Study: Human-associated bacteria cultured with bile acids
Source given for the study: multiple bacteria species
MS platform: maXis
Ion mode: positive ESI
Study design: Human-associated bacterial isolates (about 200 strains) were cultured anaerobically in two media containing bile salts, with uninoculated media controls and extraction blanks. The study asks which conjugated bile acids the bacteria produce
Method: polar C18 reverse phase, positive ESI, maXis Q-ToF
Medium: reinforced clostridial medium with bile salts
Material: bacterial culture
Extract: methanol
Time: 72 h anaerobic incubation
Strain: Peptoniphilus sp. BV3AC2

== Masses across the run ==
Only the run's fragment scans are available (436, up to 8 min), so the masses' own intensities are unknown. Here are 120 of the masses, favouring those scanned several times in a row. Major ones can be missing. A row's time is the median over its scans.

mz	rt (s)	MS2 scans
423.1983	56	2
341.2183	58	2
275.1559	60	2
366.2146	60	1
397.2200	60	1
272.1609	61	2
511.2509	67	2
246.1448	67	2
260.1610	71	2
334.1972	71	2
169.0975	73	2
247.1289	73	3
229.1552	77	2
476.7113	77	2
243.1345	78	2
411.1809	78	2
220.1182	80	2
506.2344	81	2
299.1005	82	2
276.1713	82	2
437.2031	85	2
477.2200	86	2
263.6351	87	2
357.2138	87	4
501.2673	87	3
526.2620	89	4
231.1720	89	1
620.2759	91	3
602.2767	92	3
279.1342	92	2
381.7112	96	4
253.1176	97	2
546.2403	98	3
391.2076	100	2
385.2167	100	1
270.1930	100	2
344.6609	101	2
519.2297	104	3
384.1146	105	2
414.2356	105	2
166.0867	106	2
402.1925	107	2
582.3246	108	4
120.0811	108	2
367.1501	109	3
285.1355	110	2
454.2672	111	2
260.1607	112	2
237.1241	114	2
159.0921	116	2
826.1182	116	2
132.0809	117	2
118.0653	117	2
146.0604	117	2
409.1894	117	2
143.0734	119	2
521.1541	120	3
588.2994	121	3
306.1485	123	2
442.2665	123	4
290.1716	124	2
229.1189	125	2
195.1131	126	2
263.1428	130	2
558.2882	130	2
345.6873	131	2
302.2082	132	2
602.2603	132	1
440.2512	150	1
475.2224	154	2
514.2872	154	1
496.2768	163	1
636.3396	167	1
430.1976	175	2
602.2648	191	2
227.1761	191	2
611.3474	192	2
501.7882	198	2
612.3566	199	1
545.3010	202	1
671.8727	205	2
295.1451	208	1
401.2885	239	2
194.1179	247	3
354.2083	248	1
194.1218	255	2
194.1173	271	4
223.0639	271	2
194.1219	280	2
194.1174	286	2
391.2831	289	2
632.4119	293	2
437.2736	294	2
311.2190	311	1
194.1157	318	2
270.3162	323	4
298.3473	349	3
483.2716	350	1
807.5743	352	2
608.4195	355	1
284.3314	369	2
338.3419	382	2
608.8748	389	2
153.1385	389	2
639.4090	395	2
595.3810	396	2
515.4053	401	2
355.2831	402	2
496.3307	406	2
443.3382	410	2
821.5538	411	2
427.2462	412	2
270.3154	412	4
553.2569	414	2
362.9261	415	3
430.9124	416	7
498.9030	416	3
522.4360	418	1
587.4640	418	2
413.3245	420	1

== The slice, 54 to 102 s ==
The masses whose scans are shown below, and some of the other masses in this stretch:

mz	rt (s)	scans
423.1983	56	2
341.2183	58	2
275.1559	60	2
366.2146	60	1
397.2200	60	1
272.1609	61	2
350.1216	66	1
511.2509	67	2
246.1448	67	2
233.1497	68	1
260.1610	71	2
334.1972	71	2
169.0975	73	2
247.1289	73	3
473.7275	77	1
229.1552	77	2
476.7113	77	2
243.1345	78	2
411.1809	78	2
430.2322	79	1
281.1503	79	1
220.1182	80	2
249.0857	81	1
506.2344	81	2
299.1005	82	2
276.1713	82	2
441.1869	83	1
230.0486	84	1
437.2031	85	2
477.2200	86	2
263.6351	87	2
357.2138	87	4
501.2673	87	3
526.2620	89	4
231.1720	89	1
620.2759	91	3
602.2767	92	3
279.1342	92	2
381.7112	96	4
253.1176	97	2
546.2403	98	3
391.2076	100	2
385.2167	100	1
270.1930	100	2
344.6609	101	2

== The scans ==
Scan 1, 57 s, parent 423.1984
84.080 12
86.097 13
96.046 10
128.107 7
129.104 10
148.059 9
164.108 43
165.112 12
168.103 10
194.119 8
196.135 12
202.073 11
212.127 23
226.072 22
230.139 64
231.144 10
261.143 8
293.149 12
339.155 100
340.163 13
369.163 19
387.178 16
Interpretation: Likely formula C17H30N2O10 ([M+H]+, ion C17H31N2O10+). (p = 0.92).
Chance of each structure for C17H30N2O10 [M+H]+:
  N-Fructosyl isoleucylglutamate, CCC(C)C(NCC1(O)OCC(O)C(O)C1O)C(=O)NC(CCC(=O)O)C(=O)O, p=0.14
  CC(C)CC(NCC(=O)C(O)C(O)C(O)CO)C(=O)NC(CCC(=O)O)C(=O)O (in silico), p=0.10
  not listed, p=0.76
Annotated peaks:
  387.178 = C17H27N2O8+ loss of 2 H2O
  340.163 = C16H24N2O6+•
  339.155 = C16H23N2O6+
  293.149 = C15H21N2O4+
  230.139 = C11H20NO4+
  226.072 = C10H12NO5+
  212.127 = C11H18NO3+
  202.073 = C11H10N2O2+•
  194.119 = C11H16NO2+
  164.108 = C10H14NO+
  128.107 = C7H14NO+
  86.097 = C5H12N+
  84.080 = C5H10N+

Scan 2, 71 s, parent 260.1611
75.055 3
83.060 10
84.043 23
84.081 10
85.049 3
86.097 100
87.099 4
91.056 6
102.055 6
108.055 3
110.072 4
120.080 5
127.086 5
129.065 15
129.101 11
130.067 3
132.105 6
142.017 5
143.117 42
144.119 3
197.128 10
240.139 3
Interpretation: Likely formula C11H21N3O4 ([M+H]+, ion C11H22N3O4+). (p = 0.97). Likely class: Carboxylic acids and derivatives.
Chance of each structure for C11H21N3O4 [M+H]+:
  Gly-Ile-Ala, CCC(C)C(NC(=O)CN)C(=O)NC(C)C(=O)O, p=0.09
  Gly-Ala-Ile, CCC(C)C(NC(=O)C(C)NC(=O)CN)C(=O)O, p=0.06
  Ala-Gly-Ile, CCC(C)C(NC(=O)CNC(=O)C(C)N)C(=O)O, p=0.04
  Gly-Leu-Ala, CC(C)CC(NC(=O)CN)C(=O)NC(C)C(=O)O, p=0.03
  not listed, p=0.78
Annotated peaks:
  197.128 = C10H17N2O2+ loss of CH5NO2
  143.117 = C7H15N2O+
  129.065 = C5H9N2O2+
  120.080 = C8H10N+
  110.072 = C5H8N3+
  102.055 = C4H8NO2+
  86.097 = C5H12N+
  84.081 = C5H10N+
  84.043 = C4H6NO+
  83.060 = C4H7N2+

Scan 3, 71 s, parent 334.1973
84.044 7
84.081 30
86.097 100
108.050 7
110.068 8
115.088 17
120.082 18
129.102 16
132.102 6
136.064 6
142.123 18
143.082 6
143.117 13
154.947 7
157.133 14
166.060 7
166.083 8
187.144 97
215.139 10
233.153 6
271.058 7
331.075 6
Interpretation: Likely formula C14H27N3O6 ([M+H]+, ion C14H28N3O6+). (p = 0.94).
Annotated peaks:
  215.139 = C10H19N2O3+
  187.144 = C9H19N2O2+
  166.083 = C4H12N3O4+
  157.133 = C8H17N2O+
  143.117 = C7H15N2O+
  143.082 = C6H11N2O2+
  142.123 = C8H16NO+
  132.102 = C6H14NO2+
  129.102 = C6H13N2O+
  86.097 = C5H12N+
  84.081 = C5H10N+
  84.044 = C4H6NO+

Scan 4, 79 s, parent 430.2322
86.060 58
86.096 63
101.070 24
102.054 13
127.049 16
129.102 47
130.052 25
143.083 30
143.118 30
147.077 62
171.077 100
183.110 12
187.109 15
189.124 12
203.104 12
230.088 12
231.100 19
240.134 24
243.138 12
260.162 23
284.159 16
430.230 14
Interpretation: Likely formula C18H31N5O7 ([M+H]+, ion C18H32N5O7+). This scan alone may not settle the call. (p = 0.87).
Annotated peaks:
  430.230 = C18H32N5O7+ precursor
  284.159 = C13H22N3O4+
  240.134 = C11H18N3O3+
  231.100 = C12H13N3O2+•
  230.088 = C7H12N5O4+
  203.104 = C11H13N3O+•
  189.124 = C8H17N2O3+
  187.109 = C8H15N2O3+
  171.077 = C7H11N2O3+
  147.077 = C5H11N2O3+
  143.118 = C7H15N2O+
  130.052 = C8H6N2+•
  129.102 = C6H13N2O+
  102.054 = C4H8NO2+
  101.070 = C4H9N2O+
  86.096 = C5H12N+
  86.060 = C4H8NO+

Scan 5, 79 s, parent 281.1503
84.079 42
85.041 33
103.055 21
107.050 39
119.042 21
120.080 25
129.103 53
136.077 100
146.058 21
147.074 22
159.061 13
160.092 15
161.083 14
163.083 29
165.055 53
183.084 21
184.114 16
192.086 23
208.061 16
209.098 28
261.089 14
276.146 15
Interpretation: Ion formula probably C14H21N2O4+. This scan alone may not settle the call.

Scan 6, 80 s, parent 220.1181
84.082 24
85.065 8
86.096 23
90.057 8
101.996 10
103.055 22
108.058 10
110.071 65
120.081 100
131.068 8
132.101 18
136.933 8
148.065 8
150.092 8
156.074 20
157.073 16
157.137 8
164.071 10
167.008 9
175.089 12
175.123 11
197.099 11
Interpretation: Ion formula probably C9H18NO5+.

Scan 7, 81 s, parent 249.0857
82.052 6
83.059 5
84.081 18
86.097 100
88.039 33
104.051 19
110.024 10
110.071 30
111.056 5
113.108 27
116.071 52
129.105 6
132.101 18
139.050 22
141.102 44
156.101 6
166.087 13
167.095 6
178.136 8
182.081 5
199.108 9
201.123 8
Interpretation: Ion formula probably C10H14N2NaO4+. This scan alone may not settle the call. (p = 0.71).
Chance of each structure for C10H14N2O4 [M+Na]+:
  Carbidopa, CC(Cc1ccc(O)c(O)c1)(NN)C(=O)O, p=0.24
  Porphobilinogen, NCc1[nH]cc(CCC(=O)O)c1CC(=O)O, p=0.07
  not listed, p=0.69
Annotated peaks:
  182.081 = C9H12NO3+ loss of CH2NNaO
  166.087 = C9H12NO2+ loss of CH2NNaO2
  141.102 = C7H13N2O+
  139.050 = C6H7N2O2+
  116.071 = C5H10NO2+
  111.056 = C5H7N2O+
  110.024 = C5H4NO2+
  88.039 = C3H6NO2+
  86.097 = C5H12N+
  84.081 = C5H10N+
  83.059 = C2H8N2Na+

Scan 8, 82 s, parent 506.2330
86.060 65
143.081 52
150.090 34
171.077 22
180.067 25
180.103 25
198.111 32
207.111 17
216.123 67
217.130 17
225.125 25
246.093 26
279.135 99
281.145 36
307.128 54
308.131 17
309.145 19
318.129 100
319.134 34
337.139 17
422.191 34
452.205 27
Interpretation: Ion formula probably C21H36N3O11+. This scan alone may not settle the call. (p = 0.73).
Annotated peaks:
  452.205 = C21H30N3O8+ loss of 3 H2O
  422.191 = C20H28N3O7+
  318.129 = C12H20N3O7+
  309.145 = C15H21N2O5+
  279.135 = C14H19N2O4+
  246.093 = C5H16N3O8+
  225.125 = C14H15N3+•
  216.123 = C10H18NO4+
  171.077 = C7H11N2O3+
  143.081 = C6H11N2O2+
  86.060 = C4H8NO+

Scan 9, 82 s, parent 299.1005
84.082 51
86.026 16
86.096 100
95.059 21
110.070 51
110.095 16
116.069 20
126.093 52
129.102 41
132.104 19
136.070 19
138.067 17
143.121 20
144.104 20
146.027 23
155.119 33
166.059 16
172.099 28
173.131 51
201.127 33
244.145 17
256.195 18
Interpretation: Fragments with one fitting formula: 129.102 C6H13N2O+, 110.070 C5H8N3+, 86.096 C5H12N+.

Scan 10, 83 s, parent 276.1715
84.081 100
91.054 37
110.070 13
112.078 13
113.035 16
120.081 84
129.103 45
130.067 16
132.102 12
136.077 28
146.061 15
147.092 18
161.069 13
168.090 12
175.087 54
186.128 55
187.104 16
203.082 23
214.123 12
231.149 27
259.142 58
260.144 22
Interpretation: Likely formula C15H21N3O2 ([M+H]+, ion C15H22N3O2+). (p = 0.91). Likely class: Carboxylic acids and derivatives.
Chance of each structure for C15H21N3O2 [M+H]+:
  3-(4-aminobutyl)-6-benzylpiperazine-2,5-dione, NCCCCC1NC(=O)C(Cc2ccccc2)NC1=O, p=0.17
  CC(C)(N)CC1NC(=O)C(Cc2ccccc2)NC1=O (in silico), p=0.05
  not listed, p=0.78
Annotated peaks:
  231.149 = C14H19N2O+ loss of CH3NO
  214.123 = C14H16NO+ loss of CH6N2O
  203.082 = C11H11N2O2+ loss of C4H11N
  186.128 = C13H16N+ loss of C2H6N2O2
  175.087 = C10H11N2O+
  147.092 = C9H11N2+
  146.061 = C9H8NO+
  132.102 = C6H14NO2+
  129.103 = C6H13N2O+
  120.081 = C8H10N+
  113.035 = C4H5N2O2+
  91.054 = C7H7+
  84.081 = C5H10N+

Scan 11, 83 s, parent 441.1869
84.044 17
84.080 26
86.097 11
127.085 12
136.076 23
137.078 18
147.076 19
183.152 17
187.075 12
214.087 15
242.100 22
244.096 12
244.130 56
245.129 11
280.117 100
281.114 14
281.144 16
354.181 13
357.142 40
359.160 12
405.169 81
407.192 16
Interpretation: Likely formula C20H28N2O9 ([M+H]+, ion C20H29N2O9+). (p = 0.87). Likely class: Carboxylic acids and derivatives. This scan alone may not settle the call.
Chance of each structure for C20H28N2O9 [M+H]+:
  O=C(CNC(Cc1ccc(O)cc1)C(=O)N1CCCC1C(=O)O)C(O)C(O)C(O)CO (in silico), p=0.06
  O=C(O)C1CCCN1C(=O)C(Cc1ccc(O)cc1)NCC1(O)OC(CO)C(O)C1O (in silico), p=0.05
  not listed, p=0.89
Annotated peaks:
  359.160 = C19H23N2O5+
  357.142 = C16H23NO8+•
  281.114 = C13H17N2O5+
  280.117 = C14H18NO5+
  245.129 = C14H17N2O2+
  244.096 = C14H14NO3+
  214.087 = C13H12NO2+
  187.075 = C12H11O2+
  147.076 = C5H11N2O3+
  136.076 = C8H10NO+
  86.097 = C5H12N+
  84.080 = C5H10N+
  84.044 = C4H6NO+

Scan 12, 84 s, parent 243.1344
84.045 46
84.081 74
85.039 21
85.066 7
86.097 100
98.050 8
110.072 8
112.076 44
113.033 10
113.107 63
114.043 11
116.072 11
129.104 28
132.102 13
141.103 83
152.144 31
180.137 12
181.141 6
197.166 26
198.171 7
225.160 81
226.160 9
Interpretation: Likely formula C11H18N2O4 ([M+H]+, ion C11H19N2O4+). (p = 0.88). Likely class: Carboxylic acids and derivatives.
Annotated peaks:
  152.144 = C10H18N+ loss of CHNO4
  141.103 = C7H13N2O+
  132.102 = C6H14NO2+
  113.107 = C6H13N2+
  112.076 = C6H10NO+
  86.097 = C5H12N+
  85.066 = C5H9O+
  85.039 = C3H5N2O+
  84.081 = C5H10N+
  84.045 = C4H6NO+

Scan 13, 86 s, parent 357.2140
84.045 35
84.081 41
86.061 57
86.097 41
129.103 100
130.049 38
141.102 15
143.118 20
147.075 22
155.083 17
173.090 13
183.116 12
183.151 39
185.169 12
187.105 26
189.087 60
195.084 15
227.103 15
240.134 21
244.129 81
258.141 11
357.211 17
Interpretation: Likely formula C16H28N4O5 ([M+H]+, ion C16H29N4O5+). (p = 0.92).
Chance of each structure for C16H28N4O5 [M+H]+:
  Leu-Pro-Gln, CC(C)CC(N)C(=O)N1CCCC1C(=O)NC(CCC(N)=O)C(=O)O, p=0.18
  Ile-Pro-Gln, CCC(C)C(N)C(=O)N1CCCC1C(=O)NC(CCC(N)=O)C(=O)O, p=0.15
  not listed, p=0.67
Annotated peaks:
  357.211 = C16H29N4O5+ precursor
  244.129 = C10H18N3O4+
  240.134 = C11H18N3O3+
  227.103 = C10H15N2O4+
  189.087 = C7H13N2O4+
  183.116 = C14H15+
  143.118 = C7H15N2O+
  141.102 = C7H13N2O+
  130.049 = C5H8NO3+
  129.103 = C6H13N2O+
  86.097 = C5H12N+
  84.081 = C5H10N+
  84.045 = C4H6NO+

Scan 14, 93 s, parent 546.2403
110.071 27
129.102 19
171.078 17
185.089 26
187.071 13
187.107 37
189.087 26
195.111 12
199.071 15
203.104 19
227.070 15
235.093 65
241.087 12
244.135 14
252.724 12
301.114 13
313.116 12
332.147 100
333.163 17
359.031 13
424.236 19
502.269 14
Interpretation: Ion formula probably C22H36N5O11+. This scan alone may not settle the call. (p = 0.77).
Annotated peaks:
  333.163 = C9H25N4O9+
  241.087 = C15H13O3+
  235.093 = C8H15N2O6+
  227.070 = C14H11O3+
  203.104 = C11H13N3O+•
  199.071 = C8H11N2O4+
  189.087 = C7H13N2O4+
  187.107 = C8H15N2O3+
  187.071 = C7H11N2O4+
  129.102 = C6H13N2O+
  110.071 = C5H8N3+

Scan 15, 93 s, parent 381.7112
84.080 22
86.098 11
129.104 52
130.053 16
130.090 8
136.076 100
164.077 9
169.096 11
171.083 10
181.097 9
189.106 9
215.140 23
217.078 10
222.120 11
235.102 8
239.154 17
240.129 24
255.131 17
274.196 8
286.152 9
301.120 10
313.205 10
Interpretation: Fragments with one fitting formula: 136.076 C8H10NO+, 84.080 C5H10N+.

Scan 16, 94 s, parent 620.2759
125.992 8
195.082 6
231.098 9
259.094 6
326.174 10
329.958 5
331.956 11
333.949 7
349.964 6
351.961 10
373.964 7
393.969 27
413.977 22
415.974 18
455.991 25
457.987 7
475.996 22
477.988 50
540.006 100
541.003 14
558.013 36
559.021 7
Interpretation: The ion is C25H42N5O13+. This scan alone may not settle the call. Some main peaks are unassigned, so the spectrum may be mixed.

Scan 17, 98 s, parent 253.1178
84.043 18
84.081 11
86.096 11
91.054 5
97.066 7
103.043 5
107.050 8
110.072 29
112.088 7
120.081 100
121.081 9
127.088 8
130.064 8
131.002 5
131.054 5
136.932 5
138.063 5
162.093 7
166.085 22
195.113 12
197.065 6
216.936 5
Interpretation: Likely formula C12H16N2O4 ([M+H]+, ion C12H17N2O4+). (p = 0.73).
Annotated peaks:
  195.113 = C10H15N2O2+ loss of C2H2O2
  166.085 = C9H12NO2+ loss of C3H5NO2
  130.064 = C9H8N+
  127.088 = C6H11N2O+
  120.081 = C8H10N+
  107.050 = C7H7O+
  97.066 = C6H9O+
  91.054 = C7H7+
  86.096 = C5H12N+
  84.081 = C5H10N+
  84.043 = C4H6NO+

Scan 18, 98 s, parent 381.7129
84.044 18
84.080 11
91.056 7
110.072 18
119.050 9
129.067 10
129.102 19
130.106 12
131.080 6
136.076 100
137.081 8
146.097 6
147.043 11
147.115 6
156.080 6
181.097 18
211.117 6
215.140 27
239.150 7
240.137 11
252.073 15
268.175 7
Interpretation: Fragments with one fitting formula: 156.080 C11H10N+, 146.097 C10H12N+, 136.076 C8H10NO+, 129.102 C6H13N2O+, 84.044 C4H6NO+.

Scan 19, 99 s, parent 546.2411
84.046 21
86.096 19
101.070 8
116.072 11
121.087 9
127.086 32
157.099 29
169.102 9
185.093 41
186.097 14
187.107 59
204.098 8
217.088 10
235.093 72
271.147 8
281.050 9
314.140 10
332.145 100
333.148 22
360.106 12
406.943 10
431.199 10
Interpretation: Ion formula probably C22H36N5O11+. (p = 0.80).
Chance of each structure for C22H35N5O11 [M+H]+:
  CCC(NC(=O)CCC(N)C(=O)O)C(=O)N1CCCC1C(=O)NC(CO)C(=O)NC(CCC(=O)O)C(=O)O (in silico), p=0.06
  CCCC(=O)NNC(CC(=O)O)C(=O)C(=O)C(CCC(=O)O)NC(=O)C(NC(=O)C(N)CC(=O)O)C(C)C, p=0.04
  not listed, p=0.90
Annotated peaks:
  431.199 = C14H31N4O11+
  332.145 = C13H22N3O7+
  235.093 = C8H15N2O6+
  217.088 = C16H11N+•
  204.098 = C7H14N3O4+
  187.107 = C8H15N2O3+
  127.086 = C6H11N2O+
  121.087 = C5H13O3+
  101.070 = C4H9N2O+
  86.096 = C5H12N+

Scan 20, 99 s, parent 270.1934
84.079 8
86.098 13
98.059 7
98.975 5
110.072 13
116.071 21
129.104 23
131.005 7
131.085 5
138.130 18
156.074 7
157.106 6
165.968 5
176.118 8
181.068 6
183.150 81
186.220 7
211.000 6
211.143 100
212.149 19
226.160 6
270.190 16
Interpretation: Ion formula probably C12H24N5O2+. This scan alone may not settle the call.

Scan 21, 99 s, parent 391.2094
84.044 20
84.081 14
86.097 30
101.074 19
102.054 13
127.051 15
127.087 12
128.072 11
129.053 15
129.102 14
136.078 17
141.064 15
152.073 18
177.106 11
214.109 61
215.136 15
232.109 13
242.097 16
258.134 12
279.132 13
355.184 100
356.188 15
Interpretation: Ion formula probably C17H31N2O8+. This scan alone may not settle the call.

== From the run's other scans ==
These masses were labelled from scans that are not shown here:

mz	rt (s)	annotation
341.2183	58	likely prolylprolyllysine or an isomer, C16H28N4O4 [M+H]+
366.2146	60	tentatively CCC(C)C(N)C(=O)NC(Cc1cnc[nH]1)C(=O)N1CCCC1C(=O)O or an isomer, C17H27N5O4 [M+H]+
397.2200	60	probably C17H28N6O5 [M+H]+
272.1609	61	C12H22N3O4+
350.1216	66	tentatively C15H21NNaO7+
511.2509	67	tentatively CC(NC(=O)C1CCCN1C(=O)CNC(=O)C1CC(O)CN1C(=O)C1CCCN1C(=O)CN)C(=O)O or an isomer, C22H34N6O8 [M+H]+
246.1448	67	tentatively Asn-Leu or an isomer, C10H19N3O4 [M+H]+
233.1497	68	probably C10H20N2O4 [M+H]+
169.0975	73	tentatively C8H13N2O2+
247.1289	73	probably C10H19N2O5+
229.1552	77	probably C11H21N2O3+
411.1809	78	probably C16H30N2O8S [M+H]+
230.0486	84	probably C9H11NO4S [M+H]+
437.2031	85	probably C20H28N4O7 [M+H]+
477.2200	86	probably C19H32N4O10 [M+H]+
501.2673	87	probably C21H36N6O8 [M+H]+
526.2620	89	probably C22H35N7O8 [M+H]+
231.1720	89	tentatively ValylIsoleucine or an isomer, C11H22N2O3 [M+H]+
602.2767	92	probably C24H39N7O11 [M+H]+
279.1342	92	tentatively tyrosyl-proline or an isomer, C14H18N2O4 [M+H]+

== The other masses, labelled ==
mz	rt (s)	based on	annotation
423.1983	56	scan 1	probably C17H30N2O10 [M+H]+
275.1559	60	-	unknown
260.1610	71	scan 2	probably C11H21N3O4 [M+H]+
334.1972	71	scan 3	probably C14H27N3O6 [M+H]+
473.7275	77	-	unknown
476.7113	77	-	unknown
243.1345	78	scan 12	probably C11H18N2O4 [M+H]+
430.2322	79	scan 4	probably C18H31N5O7 [M+H]+
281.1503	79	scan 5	tentatively C14H21N2O4+
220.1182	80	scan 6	tentatively C9H18NO5+
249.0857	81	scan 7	tentatively C10H14N2NaO4+
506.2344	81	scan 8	tentatively C21H36N3O11+
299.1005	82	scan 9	unknown
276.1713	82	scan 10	probably C15H21N3O2 [M+H]+
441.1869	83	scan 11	probably C20H28N2O9 [M+H]+
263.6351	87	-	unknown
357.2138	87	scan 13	probably C16H28N4O5 [M+H]+
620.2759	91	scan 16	probably C25H42N5O13+ (the spectrum may be mixed)
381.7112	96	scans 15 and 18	unknown
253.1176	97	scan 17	probably C12H16N2O4 [M+H]+
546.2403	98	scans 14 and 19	tentatively C22H36N5O11+
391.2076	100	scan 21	tentatively C17H31N2O8+
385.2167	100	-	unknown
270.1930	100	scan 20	tentatively C12H24N5O2+
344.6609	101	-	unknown